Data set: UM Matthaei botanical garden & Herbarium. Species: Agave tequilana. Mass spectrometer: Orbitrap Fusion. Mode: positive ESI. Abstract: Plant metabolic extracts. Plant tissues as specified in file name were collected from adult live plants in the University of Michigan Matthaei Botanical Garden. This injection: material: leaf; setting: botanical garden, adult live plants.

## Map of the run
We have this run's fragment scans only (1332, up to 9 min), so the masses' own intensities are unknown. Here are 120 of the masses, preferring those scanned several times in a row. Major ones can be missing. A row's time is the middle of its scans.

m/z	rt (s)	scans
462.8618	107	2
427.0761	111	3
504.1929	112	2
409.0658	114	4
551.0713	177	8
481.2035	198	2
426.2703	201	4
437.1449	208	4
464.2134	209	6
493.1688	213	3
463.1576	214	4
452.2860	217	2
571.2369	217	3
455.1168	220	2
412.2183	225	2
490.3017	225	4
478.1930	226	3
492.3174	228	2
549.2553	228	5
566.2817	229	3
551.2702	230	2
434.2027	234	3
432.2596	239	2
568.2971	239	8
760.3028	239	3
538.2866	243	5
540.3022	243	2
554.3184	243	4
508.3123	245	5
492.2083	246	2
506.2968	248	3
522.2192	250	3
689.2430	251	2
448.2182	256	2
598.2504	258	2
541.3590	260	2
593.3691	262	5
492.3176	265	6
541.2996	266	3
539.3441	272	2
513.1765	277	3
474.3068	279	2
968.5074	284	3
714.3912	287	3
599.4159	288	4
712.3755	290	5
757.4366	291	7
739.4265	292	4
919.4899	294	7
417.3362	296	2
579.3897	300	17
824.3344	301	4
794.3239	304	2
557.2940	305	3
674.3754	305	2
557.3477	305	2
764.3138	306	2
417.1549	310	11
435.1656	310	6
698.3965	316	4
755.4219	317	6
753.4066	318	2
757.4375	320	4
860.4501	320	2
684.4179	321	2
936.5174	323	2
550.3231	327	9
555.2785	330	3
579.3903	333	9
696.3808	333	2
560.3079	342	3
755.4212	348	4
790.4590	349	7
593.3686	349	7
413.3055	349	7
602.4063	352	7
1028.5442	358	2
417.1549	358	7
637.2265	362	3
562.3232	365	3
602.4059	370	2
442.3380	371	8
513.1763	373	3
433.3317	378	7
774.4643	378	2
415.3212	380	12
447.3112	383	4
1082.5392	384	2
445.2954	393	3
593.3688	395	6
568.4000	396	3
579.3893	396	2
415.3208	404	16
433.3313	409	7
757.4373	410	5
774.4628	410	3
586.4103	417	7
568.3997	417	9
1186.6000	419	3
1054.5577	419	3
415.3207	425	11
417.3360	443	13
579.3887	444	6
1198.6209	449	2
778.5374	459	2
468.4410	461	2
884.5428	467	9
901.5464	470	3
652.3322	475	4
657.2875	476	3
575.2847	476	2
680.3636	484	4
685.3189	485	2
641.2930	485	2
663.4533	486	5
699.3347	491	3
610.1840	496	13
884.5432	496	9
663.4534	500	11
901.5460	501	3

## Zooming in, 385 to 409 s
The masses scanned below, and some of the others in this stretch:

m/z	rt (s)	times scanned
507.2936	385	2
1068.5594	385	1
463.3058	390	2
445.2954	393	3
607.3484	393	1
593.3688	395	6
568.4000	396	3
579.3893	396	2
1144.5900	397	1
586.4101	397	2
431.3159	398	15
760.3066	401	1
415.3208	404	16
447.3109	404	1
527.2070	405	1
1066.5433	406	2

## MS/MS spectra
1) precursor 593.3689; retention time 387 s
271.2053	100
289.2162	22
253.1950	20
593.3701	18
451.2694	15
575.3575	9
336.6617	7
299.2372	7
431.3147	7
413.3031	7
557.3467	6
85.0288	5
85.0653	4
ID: The ion is C33H53O9+.
Assigned peaks: 85.0288 C4H5O2+ | 253.1950 C19H25+ | 271.2053 C19H27O+ | 289.2162 C19H29O2+ | 299.2372 C21H31O+ | 431.3147 C27H43O4+ (loss of C6H10O5) | 451.2694 C25H39O7+ (loss of C8H14O2) | 557.3467 C33H49O7+ (loss of 2 H2O) | 575.3575 C33H51O8+ (loss of H2O) | 593.3701 C33H53O9+ precursor

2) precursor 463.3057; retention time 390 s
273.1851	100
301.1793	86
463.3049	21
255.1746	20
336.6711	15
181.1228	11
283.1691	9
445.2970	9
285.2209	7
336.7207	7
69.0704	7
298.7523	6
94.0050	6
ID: The ion is C27H43O6+.
Assigned peaks: 69.0704 C5H9+ | 181.1228 C11H17O2+ | 255.1746 C18H23O+ | 273.1851 C18H25O2+ (loss of C9H18O4) | 285.2209 C20H29O+ (loss of C7H14O5) | 301.1793 C19H25O3+ (loss of C8H18O3) | 463.3049 C27H43O6+ precursor

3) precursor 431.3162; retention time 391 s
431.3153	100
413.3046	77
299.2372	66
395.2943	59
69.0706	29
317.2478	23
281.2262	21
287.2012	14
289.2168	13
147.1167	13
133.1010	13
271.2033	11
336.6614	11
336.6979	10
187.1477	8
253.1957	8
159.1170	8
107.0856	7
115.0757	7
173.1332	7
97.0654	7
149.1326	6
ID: Level 3: C27H42O4 | [M+H]+ | Hecogenin or isomer | CC1CCC2(OC1)OC1CC3C4CCC5CC(O)CCC5(C)C4CC(=O)C3(C)C1C2C. (Prenol lipids).
Assigned peaks: 69.0706 C5H9+ | 97.0654 C6H9O+ | 107.0856 C8H11+ | 147.1167 C11H15+ | 173.1332 C13H17+ | 187.1477 C14H19+ | 281.2262 C21H29+ (loss of C6H14O4) | 299.2372 C21H31O+ (loss of C6H12O3) | 317.2478 C21H33O2+ (loss of C6H10O2) | 395.2943 C27H39O2+ (loss of 2 H2O) | 413.3046 C27H41O3+ (loss of H2O) | 431.3153 C27H43O4+ precursor

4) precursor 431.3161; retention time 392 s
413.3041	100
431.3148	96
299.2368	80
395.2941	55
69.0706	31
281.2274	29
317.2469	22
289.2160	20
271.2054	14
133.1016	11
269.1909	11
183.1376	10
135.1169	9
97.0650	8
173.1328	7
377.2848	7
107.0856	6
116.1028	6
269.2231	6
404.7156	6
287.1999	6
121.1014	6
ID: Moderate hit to Hecogenin, CC1CCC2(OC1)OC1CC3C4CCC5CC(O)CCC5(C)C4CC(=O)C3(C)C1C2C; C27H42O4 as [M+H]+. The formula is firmer than the structure.
Assigned peaks: 69.0706 C5H9+ | 97.0650 C6H9O+ | 107.0856 C8H11+ | 173.1328 C13H17+ | 281.2274 C21H29+ (loss of C6H14O4) | 299.2368 C21H31O+ (loss of C6H12O3) | 317.2469 C21H33O2+ (loss of C6H10O2) | 395.2941 C27H39O2+ (loss of 2 H2O) | 413.3041 C27H41O3+ (loss of H2O) | 431.3148 C27H43O4+ precursor

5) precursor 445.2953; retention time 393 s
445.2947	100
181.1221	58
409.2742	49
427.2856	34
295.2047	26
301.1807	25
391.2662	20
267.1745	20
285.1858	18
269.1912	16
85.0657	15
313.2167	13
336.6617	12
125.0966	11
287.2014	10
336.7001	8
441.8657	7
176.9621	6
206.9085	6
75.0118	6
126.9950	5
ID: The ion is C27H41O5+.
Assigned peaks: 85.0657 C5H9O+ | 125.0966 C8H13O+ | 181.1221 C11H17O2+ | 267.1745 C19H23O+ (loss of C8H18O4) | 285.1858 C19H25O2+ (loss of C8H16O3) | 287.2014 C19H27O2+ (loss of C8H14O3) | 295.2047 C21H27O+ (loss of C6H14O4) | 301.1807 C19H25O3+ (loss of C8H16O2) | 313.2167 C21H29O2+ (loss of C6H12O3) | 409.2742 C27H37O3+ (loss of 2 H2O) | 427.2856 C27H39O4+ (loss of H2O) | 445.2947 C27H41O5+ precursor

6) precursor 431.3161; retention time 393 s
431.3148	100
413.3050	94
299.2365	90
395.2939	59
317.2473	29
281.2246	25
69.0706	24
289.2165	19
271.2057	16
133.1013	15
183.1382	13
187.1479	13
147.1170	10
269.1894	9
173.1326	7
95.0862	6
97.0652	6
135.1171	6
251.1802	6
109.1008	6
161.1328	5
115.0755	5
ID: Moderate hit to Hecogenin, CC1CCC2(OC1)OC1CC3C4CCC5CC(O)CCC5(C)C4CC(=O)C3(C)C1C2C; C27H42O4 as [M+H]+. The formula is firmer than the structure.
Assigned peaks: 69.0706 C5H9+ | 97.0652 C6H9O+ | 147.1170 C11H15+ | 173.1326 C13H17+ | 187.1479 C14H19+ | 299.2365 C21H31O+ (loss of C6H12O3) | 317.2473 C21H33O2+ (loss of C6H10O2) | 395.2939 C27H39O2+ (loss of 2 H2O) | 413.3050 C27H41O3+ (loss of H2O) | 431.3148 C27H43O4+ precursor

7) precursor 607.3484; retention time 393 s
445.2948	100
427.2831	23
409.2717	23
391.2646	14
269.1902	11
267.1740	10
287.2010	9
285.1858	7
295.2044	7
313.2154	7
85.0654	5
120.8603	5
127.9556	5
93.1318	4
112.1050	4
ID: The ion is C33H51O10+.
Assigned peaks: 85.0654 C5H9O+ | 267.1740 C19H23O+ | 269.1902 C19H25O+ | 285.1858 C19H25O2+ | 287.2010 C19H27O2+ | 313.2154 C21H29O2+ | 427.2831 C27H39O4+ (loss of C6H12O6) | 445.2948 C27H41O5+ (loss of C6H10O5)

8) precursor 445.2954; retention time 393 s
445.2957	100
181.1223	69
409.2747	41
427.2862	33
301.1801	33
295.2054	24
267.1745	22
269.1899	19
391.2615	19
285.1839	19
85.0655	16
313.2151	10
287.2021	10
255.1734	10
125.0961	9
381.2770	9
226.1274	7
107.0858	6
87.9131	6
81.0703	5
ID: The ion is C27H41O5+.
Assigned peaks: 81.0703 C6H9+ | 85.0655 C5H9O+ | 107.0858 C8H11+ | 125.0961 C8H13O+ | 181.1223 C11H17O2+ | 255.1734 C18H23O+ (loss of C9H18O4) | 267.1745 C19H23O+ (loss of C8H18O4) | 269.1899 C19H25O+ (loss of C8H16O4) | 295.2054 C21H27O+ (loss of C6H14O4) | 301.1801 C19H25O3+ (loss of C8H16O2) | 409.2747 C27H37O3+ (loss of 2 H2O) | 445.2957 C27H41O5+ precursor

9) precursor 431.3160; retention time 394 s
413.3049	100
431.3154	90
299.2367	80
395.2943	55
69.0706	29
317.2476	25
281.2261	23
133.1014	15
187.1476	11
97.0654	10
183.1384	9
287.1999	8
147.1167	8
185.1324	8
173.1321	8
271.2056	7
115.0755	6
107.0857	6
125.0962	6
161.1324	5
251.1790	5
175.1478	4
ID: Tentative: Hecogenin (C27H42O4, [M+H]+), C12(C)C(=O)CC3C(CCC4CC(O)CCC43C)C1CC1OC3(CCC(C)CO3)C(C)C12, or a close isomer.
Assigned peaks: 69.0706 C5H9+ | 97.0654 C6H9O+ | 107.0857 C8H11+ | 147.1167 C11H15+ | 173.1321 C13H17+ | 187.1476 C14H19+ | 281.2261 C21H29+ (loss of C6H14O4) | 299.2367 C21H31O+ (loss of C6H12O3) | 317.2476 C21H33O2+ (loss of C6H10O2) | 395.2943 C27H39O2+ (loss of 2 H2O) | 413.3049 C27H41O3+ (loss of H2O) | 431.3154 C27H43O4+ precursor

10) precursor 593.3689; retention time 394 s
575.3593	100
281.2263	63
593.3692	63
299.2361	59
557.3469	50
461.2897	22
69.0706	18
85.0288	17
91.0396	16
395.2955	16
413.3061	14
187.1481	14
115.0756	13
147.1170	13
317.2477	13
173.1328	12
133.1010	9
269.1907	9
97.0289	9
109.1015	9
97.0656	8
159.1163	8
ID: The ion is C33H53O9+.
Assigned peaks: 69.0706 C5H9+ | 85.0288 C4H5O2+ | 91.0396 C3H7O3+ | 97.0289 C5H5O2+ | 97.0656 C6H9O+ | 109.1015 C8H13+ | 115.0756 C6H11O2+ | 133.1010 C10H13+ | 147.1170 C11H15+ | 159.1163 C12H15+ | 173.1328 C13H17+ | 187.1481 C14H19+ | 269.1907 C19H25O+ | 281.2263 C21H29+ | 299.2361 C21H31O+ | 317.2477 C21H33O2+ | 395.2955 C27H39O2+ (loss of C6H14O7) | 413.3061 C27H41O3+ (loss of C6H12O6) | 461.2897 C27H41O6+ (loss of C6H12O3) | 557.3469 C33H49O7+ (loss of 2 H2O) | 575.3593 C33H51O8+ (loss of H2O) | 593.3692 C33H53O9+ precursor

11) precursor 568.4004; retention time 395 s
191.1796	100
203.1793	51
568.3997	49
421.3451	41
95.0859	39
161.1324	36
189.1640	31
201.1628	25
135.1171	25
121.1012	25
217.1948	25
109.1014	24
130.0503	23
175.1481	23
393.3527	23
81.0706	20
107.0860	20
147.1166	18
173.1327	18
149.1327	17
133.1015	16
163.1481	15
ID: The ion is C35H54NO5+. Likely class: Prenol lipids.
Assigned peaks: 81.0706 C6H9+ | 95.0859 C7H11+ | 107.0860 C8H11+ | 109.1014 C8H13+ | 121.1012 C9H13+ | 130.0503 C5H8NO3+ | 133.1015 C10H13+ | 135.1171 C10H15+ | 147.1166 C11H15+ | 149.1327 C11H17+ | 161.1324 C12H17+ | 163.1481 C12H19+ | 173.1327 C13H17+ | 175.1481 C13H19+ | 189.1640 C14H21+ | 191.1796 C14H23+ | 201.1628 C15H21+ | 203.1793 C15H23+ | 217.1948 C16H25+ | 393.3527 C29H45+ (loss of C6H9NO5) | 568.3997 C35H54NO5+ precursor
Possible structures for C35H55NO6 [M+H-H2O]+ (probability): CC1CCC2(C(=O)NC(CCC(=O)O)C(=O)O)CCC3(C)C(=CCC4C5(C)CCC(O)C(C)(C)C5CCC43C)C2C1C 0.10 | C=C(C)C1CCC2(C(=O)NC(CCC(=O)O)C(=O)O)CCC3(C)C(CCC4C5(C)CCC(O)C(C)(C)C5CCC43C)C12 0.08 | CC1(C)CCC2(C(=O)NC(CCC(=O)O)C(=O)O)CCC3(C)C(=CCC4C5(C)CCC(O)C(C)(C)C5CCC43C)C2C1 0.06 | something else 0.76

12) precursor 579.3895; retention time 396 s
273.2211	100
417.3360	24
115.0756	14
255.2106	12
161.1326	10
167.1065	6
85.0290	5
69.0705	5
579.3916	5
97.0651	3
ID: [M+H]+ of C33H54O8; probably Timosaponin a1, CC1CCC2(OC1)OC1CC3C4CCC5CC(OC6OC(CO)C(O)C(O)C6O)CCC5(C)C4CCC3(C)C1C2C or a near isomer.
Assigned peaks: 69.0705 C5H9+ | 85.0290 C4H5O2+ | 115.0756 C6H11O2+ | 161.1326 C12H17+ | 167.1065 C10H15O2+ | 255.2106 C19H27+ | 273.2211 C19H29O+ | 417.3360 C27H45O3+ (loss of C6H10O5) | 579.3916 C33H55O8+ precursor
Possible structures (probability): Timosaponin a1, CC1CCC2(OC1)OC1CC3C4CCC5CC(OC6OC(CO)C(O)C(O)C6O)CCC5(C)C4CCC3(C)C1C2C as [M+H]+ 0.50 | Asparagoside B, CC(CCC1(O)OC2CC3C4CCC5CC(O)CCC5(C)C4CCC3(C)C2C1C)COC1OC(CO)C(O)C(O)C1O as [M+H-H2O]+ 0.05 | CC1CCC2(OC1)OC1CC3C4CCC5CC(OC(O)C(O)=C(O)C(O)CCO)CCC5(C)C4CCC3(C)C1C2C as [M+H]+ 0.03 | something else 0.42

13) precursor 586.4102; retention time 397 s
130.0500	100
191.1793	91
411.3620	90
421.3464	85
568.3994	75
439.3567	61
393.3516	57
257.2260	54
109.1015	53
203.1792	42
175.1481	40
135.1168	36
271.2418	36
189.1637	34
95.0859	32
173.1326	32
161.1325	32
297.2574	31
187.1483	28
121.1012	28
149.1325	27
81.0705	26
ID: The ion is C35H56NO6+.
Assigned peaks: 81.0705 C6H9+ | 95.0859 C7H11+ | 109.1015 C8H13+ | 121.1012 C9H13+ | 130.0500 C5H8NO3+ | 135.1168 C10H15+ | 149.1325 C11H17+ | 161.1325 C12H17+ | 173.1326 C13H17+ | 175.1481 C13H19+ | 187.1483 C14H19+ | 189.1637 C14H21+ | 191.1793 C14H23+ | 203.1792 C15H23+ | 257.2260 C19H29+ | 271.2418 C20H31+ | 297.2574 C22H33+ | 393.3516 C29H45+ (loss of C6H11NO6) | 411.3620 C29H47O+ (loss of C6H9NO5) | 421.3464 C30H45O+ (loss of C5H11NO5) | 439.3567 C30H47O2+ (loss of C5H9NO4) | 568.3994 C35H54NO5+ (loss of H2O)

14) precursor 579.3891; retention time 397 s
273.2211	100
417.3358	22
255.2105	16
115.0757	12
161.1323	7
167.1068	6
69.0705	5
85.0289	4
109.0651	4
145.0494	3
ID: [M+H]+ of C33H54O8; a weak lead is Timosaponin a1, CC1CCC2(OC1)OC1CC3C4CCC5CC(OC6OC(CO)C(O)C(O)C6O)CCC5(C)C4CCC3(C)C1C2C or something close to it.
Assigned peaks: 69.0705 C5H9+ | 85.0289 C4H5O2+ | 115.0757 C6H11O2+ | 161.1323 C12H17+ | 167.1068 C10H15O2+ | 255.2105 C19H27+ | 273.2211 C19H29O+ | 417.3358 C27H45O3+ (loss of C6H10O5)

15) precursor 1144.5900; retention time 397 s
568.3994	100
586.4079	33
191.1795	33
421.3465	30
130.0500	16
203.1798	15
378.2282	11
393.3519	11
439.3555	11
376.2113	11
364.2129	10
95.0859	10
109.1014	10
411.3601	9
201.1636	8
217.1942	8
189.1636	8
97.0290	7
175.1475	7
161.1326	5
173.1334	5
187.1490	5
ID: The ion is C54H91NNaO23+. This ion alone may not settle the call.
Assigned peaks: 95.0859 C7H11+ | 97.0290 C5H5O2+ | 109.1014 C8H13+ | 130.0500 C5H8NO3+ | 161.1326 C12H17+ | 173.1334 C13H17+ | 175.1475 C13H19+ | 187.1490 C14H19+ | 189.1636 C14H21+ | 191.1795 C14H23+ | 201.1636 C15H21+ | 203.1798 C15H23+ | 217.1942 C16H25+ | 364.2129 C20H30NO5+ | 376.2113 C21H30NO5+ | 378.2282 C21H32NO5+ | 393.3519 C29H45+ | 411.3601 C27H48NaO+ | 421.3465 C30H45O+ | 439.3555 C28H48NaO2+

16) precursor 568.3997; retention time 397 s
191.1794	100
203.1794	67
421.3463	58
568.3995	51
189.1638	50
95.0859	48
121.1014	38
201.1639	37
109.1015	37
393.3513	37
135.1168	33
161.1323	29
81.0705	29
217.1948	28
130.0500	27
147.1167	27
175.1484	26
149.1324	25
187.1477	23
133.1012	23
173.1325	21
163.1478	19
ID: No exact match. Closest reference: Oleanolic acid, CC1(C)CCC2(C(=O)O)CCC3(C)C(=CCC4C5(C)CCC(O)C(C)(C)C5CCC43C)C2C1 ([M+H-H2O]+ 439.3571), shifted by +129.0426 (+C5H7NO3). 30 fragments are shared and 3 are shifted. That gives C35H54NO5+. Most simply a glutamyl residue added, position undetermined. The formula is firmer than the structure.
Assigned peaks: 81.0705 C6H9+ | 95.0859 C7H11+ | 109.1015 C8H13+ | 121.1014 C9H13+ | 133.1012 C10H13+ | 135.1168 C10H15+ | 147.1167 C11H15+ | 149.1324 C11H17+ | 161.1323 C12H17+ | 163.1478 C12H19+ | 175.1484 C13H19+ | 187.1477 C14H19+ | 189.1638 C14H21+ | 191.1794 C14H23+ | 201.1639 C15H21+ | 203.1794 C15H23+ | 217.1948 C16H25+ | 393.3513 C29H45+ (loss of C6H9NO5) | 568.3995 C35H54NO5+ precursor

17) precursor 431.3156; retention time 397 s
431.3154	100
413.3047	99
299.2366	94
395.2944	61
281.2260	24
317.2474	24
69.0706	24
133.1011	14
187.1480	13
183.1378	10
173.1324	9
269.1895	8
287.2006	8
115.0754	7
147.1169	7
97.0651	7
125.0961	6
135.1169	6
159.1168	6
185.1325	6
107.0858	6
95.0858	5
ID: Level 3: C27H42O4 | [M+H]+ | Hecogenin or isomer | CC1CCC2(OC1)OC1CC3C4CCC5CC(O)CCC5(C)C4CC(=O)C3(C)C1C2C.
Assigned peaks: 69.0706 C5H9+ | 97.0651 C6H9O+ | 107.0858 C8H11+ | 147.1169 C11H15+ | 173.1324 C13H17+ | 187.1480 C14H19+ | 281.2260 C21H29+ (loss of C6H14O4) | 299.2366 C21H31O+ (loss of C6H12O3) | 317.2474 C21H33O2+ (loss of C6H10O2) | 395.2944 C27H39O2+ (loss of 2 H2O) | 413.3047 C27H41O3+ (loss of H2O) | 431.3154 C27H43O4+ precursor

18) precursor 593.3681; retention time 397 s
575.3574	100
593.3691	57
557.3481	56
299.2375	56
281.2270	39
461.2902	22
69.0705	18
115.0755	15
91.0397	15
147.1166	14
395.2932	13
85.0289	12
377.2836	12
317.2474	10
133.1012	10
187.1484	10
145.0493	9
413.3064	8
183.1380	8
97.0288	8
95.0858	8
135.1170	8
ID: Likely formula C33H52O9 ([M+H]+, ion C33H53O9+).
Assigned peaks: 69.0705 C5H9+ | 85.0289 C4H5O2+ | 91.0397 C3H7O3+ | 95.0858 C7H11+ | 97.0288 C5H5O2+ | 115.0755 C6H11O2+ | 133.1012 C10H13+ | 135.1170 C10H15+ | 145.0493 C6H9O4+ | 147.1166 C11H15+ | 183.1380 C11H19O2+ | 187.1484 C14H19+ | 281.2270 C21H29+ | 299.2375 C21H31O+ | 317.2474 C21H33O2+ | 461.2902 C27H41O6+ (loss of C6H12O3) | 557.3481 C33H49O7+ (loss of 2 H2O) | 575.3574 C33H51O8+ (loss of H2O) | 593.3691 C33H53O9+ precursor

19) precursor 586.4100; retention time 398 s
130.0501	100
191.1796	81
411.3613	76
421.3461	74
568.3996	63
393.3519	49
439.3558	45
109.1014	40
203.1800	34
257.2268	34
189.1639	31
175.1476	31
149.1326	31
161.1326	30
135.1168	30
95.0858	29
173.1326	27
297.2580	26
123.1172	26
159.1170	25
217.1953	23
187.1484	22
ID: The ion is C35H56NO6+.
Assigned peaks: 95.0858 C7H11+ | 109.1014 C8H13+ | 123.1172 C9H15+ | 130.0501 C5H8NO3+ | 135.1168 C10H15+ | 149.1326 C11H17+ | 159.1170 C12H15+ | 161.1326 C12H17+ | 173.1326 C13H17+ | 175.1476 C13H19+ | 187.1484 C14H19+ | 189.1639 C14H21+ | 191.1796 C14H23+ | 203.1800 C15H23+ | 217.1953 C16H25+ | 257.2268 C19H29+ | 297.2580 C22H33+ | 393.3519 C29H45+ (loss of C6H11NO6) | 411.3613 C29H47O+ (loss of C6H9NO5) | 421.3461 C30H45O+ (loss of C5H11NO5) | 439.3558 C30H47O2+ (loss of C5H9NO4) | 568.3996 C35H54NO5+ (loss of H2O)

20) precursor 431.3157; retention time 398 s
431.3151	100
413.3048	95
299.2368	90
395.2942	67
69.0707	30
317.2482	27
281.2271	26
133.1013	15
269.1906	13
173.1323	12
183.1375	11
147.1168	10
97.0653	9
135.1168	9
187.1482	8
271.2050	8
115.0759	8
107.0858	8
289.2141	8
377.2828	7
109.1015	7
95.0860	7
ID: [M+H]+ of C27H42O4. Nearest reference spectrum Hecogenin, C1CC(O)CC2CCC3C(CC(=O)C4(C)C3CC3OC5(CCC(C)CO5)C(C)C34)C12C; the fit is partial, so an isomer is as likely.
Assigned peaks: 69.0707 C5H9+ | 97.0653 C6H9O+ | 107.0858 C8H11+ | 147.1168 C11H15+ | 173.1323 C13H17+ | 187.1482 C14H19+ | 281.2271 C21H29+ (loss of C6H14O4) | 299.2368 C21H31O+ (loss of C6H12O3) | 317.2482 C21H33O2+ (loss of C6H10O2) | 395.2942 C27H39O2+ (loss of 2 H2O) | 413.3048 C27H41O3+ (loss of H2O) | 431.3151 C27H43O4+ precursor

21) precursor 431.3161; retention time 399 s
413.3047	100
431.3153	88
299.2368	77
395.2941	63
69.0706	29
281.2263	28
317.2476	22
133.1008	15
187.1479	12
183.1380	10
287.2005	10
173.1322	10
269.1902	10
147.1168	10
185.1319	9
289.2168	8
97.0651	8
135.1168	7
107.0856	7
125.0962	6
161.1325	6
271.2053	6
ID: C27H42O4, [M+H]+: Hecogenin or an isomer (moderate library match). CC1CCC2(OC1)OC1CC3C4CCC5CC(O)CCC5(C)C4CC(=O)C3(C)C1C2C.
Assigned peaks: 97.0651 C6H9O+ | 107.0856 C8H11+ | 133.1008 C10H13+ | 135.1168 C10H15+ | 147.1168 C11H15+ | 161.1325 C12H17+ | 173.1322 C13H17+ | 185.1319 C14H17+ | 187.1479 C14H19+ | 269.1902 C19H25O+ (loss of C8H18O3) | 281.2263 C21H29+ (loss of C6H14O4) | 287.2005 C19H27O2+ (loss of C8H16O2) | 299.2368 C21H31O+ (loss of C6H12O3) | 317.2476 C21H33O2+ (loss of C6H10O2) | 395.2941 C27H39O2+ (loss of 2 H2O) | 413.3047 C27H41O3+ (loss of H2O) | 431.3153 C27H43O4+ precursor

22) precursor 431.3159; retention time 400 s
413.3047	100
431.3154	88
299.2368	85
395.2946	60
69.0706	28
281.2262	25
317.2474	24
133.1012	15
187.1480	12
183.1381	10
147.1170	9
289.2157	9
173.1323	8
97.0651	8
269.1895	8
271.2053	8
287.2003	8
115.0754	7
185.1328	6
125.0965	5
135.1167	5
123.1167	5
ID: Formula C27H42O4, ion [M+H]+. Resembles Hecogenin (CC1CCC2(OC1)OC1CC3C4CCC5CC(O)CCC5(C)C4CC(=O)C3(C)C1C2C) but not peak for peak; possibly an isomer. Belongs to Lipids and lipid-like molecules / Prenol lipids.
Assigned peaks: 97.0651 C6H9O+ | 123.1167 C9H15+ | 133.1012 C10H13+ | 135.1167 C10H15+ | 147.1170 C11H15+ | 173.1323 C13H17+ | 185.1328 C14H17+ | 187.1480 C14H19+ | 269.1895 C19H25O+ (loss of C8H18O3) | 281.2262 C21H29+ (loss of C6H14O4) | 287.2003 C19H27O2+ (loss of C8H16O2) | 299.2368 C21H31O+ (loss of C6H12O3) | 317.2474 C21H33O2+ (loss of C6H10O2) | 395.2946 C27H39O2+ (loss of 2 H2O) | 413.3047 C27H41O3+ (loss of H2O) | 431.3154 C27H43O4+ precursor

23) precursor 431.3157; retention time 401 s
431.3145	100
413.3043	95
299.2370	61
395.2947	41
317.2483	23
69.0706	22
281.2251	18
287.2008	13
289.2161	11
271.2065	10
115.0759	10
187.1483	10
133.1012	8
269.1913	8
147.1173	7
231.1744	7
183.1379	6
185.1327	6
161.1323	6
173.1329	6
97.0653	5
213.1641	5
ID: Level 3: C27H42O4 | [M+H]+ | Hecogenin or isomer | CC1CCC2(OC1)OC1CC3C4CCC5CC(O)CCC5(C)C4CC(=O)C3(C)C1C2C. Belongs to Prenol lipids.
Assigned peaks: 69.0706 C5H9+ | 97.0653 C6H9O+ | 147.1173 C11H15+ | 173.1329 C13H17+ | 187.1483 C14H19+ | 299.2370 C21H31O+ (loss of C6H12O3) | 317.2483 C21H33O2+ (loss of C6H10O2) | 395.2947 C27H39O2+ (loss of 2 H2O) | 413.3043 C27H41O3+ (loss of H2O) | 431.3145 C27H43O4+ precursor

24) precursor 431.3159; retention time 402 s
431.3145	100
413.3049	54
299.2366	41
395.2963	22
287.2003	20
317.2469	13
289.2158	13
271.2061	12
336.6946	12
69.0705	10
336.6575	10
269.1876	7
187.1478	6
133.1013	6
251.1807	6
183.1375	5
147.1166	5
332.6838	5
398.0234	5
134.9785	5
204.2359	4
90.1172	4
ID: The ion is C27H43O4+. Possibly formed in the source.
Assigned peaks: 69.0705 C5H9+ | 133.1013 C10H13+ | 147.1166 C11H15+ | 183.1375 C11H19O2+ | 187.1478 C14H19+ | 271.2061 C19H27O+ (loss of C8H16O3) | 287.2003 C19H27O2+ (loss of C8H16O2) | 289.2158 C19H29O2+ (loss of C8H14O2) | 299.2366 C21H31O+ (loss of C6H12O3) | 317.2469 C21H33O2+ (loss of C6H10O2) | 413.3049 C27H41O3+ (loss of H2O) | 431.3145 C27H43O4+ precursor

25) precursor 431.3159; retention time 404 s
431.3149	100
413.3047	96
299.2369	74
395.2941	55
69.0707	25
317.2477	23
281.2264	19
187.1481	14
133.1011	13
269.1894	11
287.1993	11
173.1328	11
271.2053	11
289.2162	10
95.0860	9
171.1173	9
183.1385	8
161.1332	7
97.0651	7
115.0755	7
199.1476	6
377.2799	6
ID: Formula C27H42O4, ion [M+H]+. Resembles Hecogenin (CC1CCC2(OC1)OC1CC3C4CCC5CC(O)CCC5(C)C4CC(=O)C3(C)C1C2C) but not peak for peak; possibly an isomer. Compound class: Lipids and lipid-like molecules > Prenol lipids.
Assigned peaks: 69.0707 C5H9+ | 97.0651 C6H9O+ | 173.1328 C13H17+ | 187.1481 C14H19+ | 281.2264 C21H29+ (loss of C6H14O4) | 299.2369 C21H31O+ (loss of C6H12O3) | 317.2477 C21H33O2+ (loss of C6H10O2) | 395.2941 C27H39O2+ (loss of 2 H2O) | 413.3047 C27H41O3+ (loss of H2O) | 431.3149 C27H43O4+ precursor

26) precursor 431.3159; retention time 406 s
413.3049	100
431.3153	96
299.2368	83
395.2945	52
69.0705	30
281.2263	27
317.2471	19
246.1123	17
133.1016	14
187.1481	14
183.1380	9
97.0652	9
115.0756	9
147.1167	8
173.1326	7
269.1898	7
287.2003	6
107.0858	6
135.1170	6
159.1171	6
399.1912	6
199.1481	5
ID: Tentative: Hecogenin (C27H42O4, [M+H]+), CC1CCC2(OC1)OC1CC3C4CCC5CC(O)CCC5(C)C4CC(=O)C3(C)C1C2C, or a close isomer. Class: Prenol lipids.
Assigned peaks: 69.0705 C5H9+ | 97.0652 C6H9O+ | 107.0858 C8H11+ | 147.1167 C11H15+ | 173.1326 C13H17+ | 187.1481 C14H19+ | 281.2263 C21H29+ (loss of C6H14O4) | 299.2368 C21H31O+ (loss of C6H12O3) | 317.2471 C21H33O2+ (loss of C6H10O2) | 395.2945 C27H39O2+ (loss of 2 H2O) | 413.3049 C27H41O3+ (loss of H2O) | 431.3153 C27H43O4+ precursor

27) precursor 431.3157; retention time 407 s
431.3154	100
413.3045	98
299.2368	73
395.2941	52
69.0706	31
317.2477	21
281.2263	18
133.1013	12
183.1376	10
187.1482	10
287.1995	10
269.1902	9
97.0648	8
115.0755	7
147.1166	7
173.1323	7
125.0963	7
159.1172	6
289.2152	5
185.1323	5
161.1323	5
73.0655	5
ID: C27H42O4, [M+H]+: Hecogenin or an isomer (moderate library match). C1CC2(OCC1C)OC1CC3C4CCC5CC(O)CCC5(C)C4CC(=O)C3(C)C1C2C.
Assigned peaks: 69.0706 C5H9+ | 97.0648 C6H9O+ | 147.1166 C11H15+ | 173.1323 C13H17+ | 187.1482 C14H19+ | 281.2263 C21H29+ (loss of C6H14O4) | 299.2368 C21H31O+ (loss of C6H12O3) | 317.2477 C21H33O2+ (loss of C6H10O2) | 395.2941 C27H39O2+ (loss of 2 H2O) | 413.3045 C27H41O3+ (loss of H2O) | 431.3154 C27H43O4+ precursor

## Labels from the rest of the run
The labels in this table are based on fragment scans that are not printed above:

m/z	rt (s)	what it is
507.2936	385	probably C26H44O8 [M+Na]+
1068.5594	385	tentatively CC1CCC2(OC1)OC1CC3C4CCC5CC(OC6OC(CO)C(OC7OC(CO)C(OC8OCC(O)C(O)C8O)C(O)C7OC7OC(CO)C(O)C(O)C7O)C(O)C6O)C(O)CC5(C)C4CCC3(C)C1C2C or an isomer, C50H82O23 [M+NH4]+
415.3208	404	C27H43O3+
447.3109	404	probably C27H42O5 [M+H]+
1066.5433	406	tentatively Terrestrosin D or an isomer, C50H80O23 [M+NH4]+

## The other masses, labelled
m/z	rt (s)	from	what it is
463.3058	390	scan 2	C27H43O6+
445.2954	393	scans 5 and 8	C27H41O5+
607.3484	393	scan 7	C33H51O10+
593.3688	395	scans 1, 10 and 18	probably C33H52O9 [M+H]+
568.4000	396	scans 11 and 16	C35H54NO5+
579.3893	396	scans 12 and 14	likely Timosaponin a1 or an isomer, C33H54O8 [M+H]+
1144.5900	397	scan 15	probably C54H91NNaO23+
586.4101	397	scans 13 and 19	C35H56NO6+
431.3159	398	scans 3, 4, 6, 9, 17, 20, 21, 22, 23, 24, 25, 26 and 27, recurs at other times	tentatively Hecogenin or an isomer, C27H42O4 [M+H]+ (perhaps background, or a peak's tail)
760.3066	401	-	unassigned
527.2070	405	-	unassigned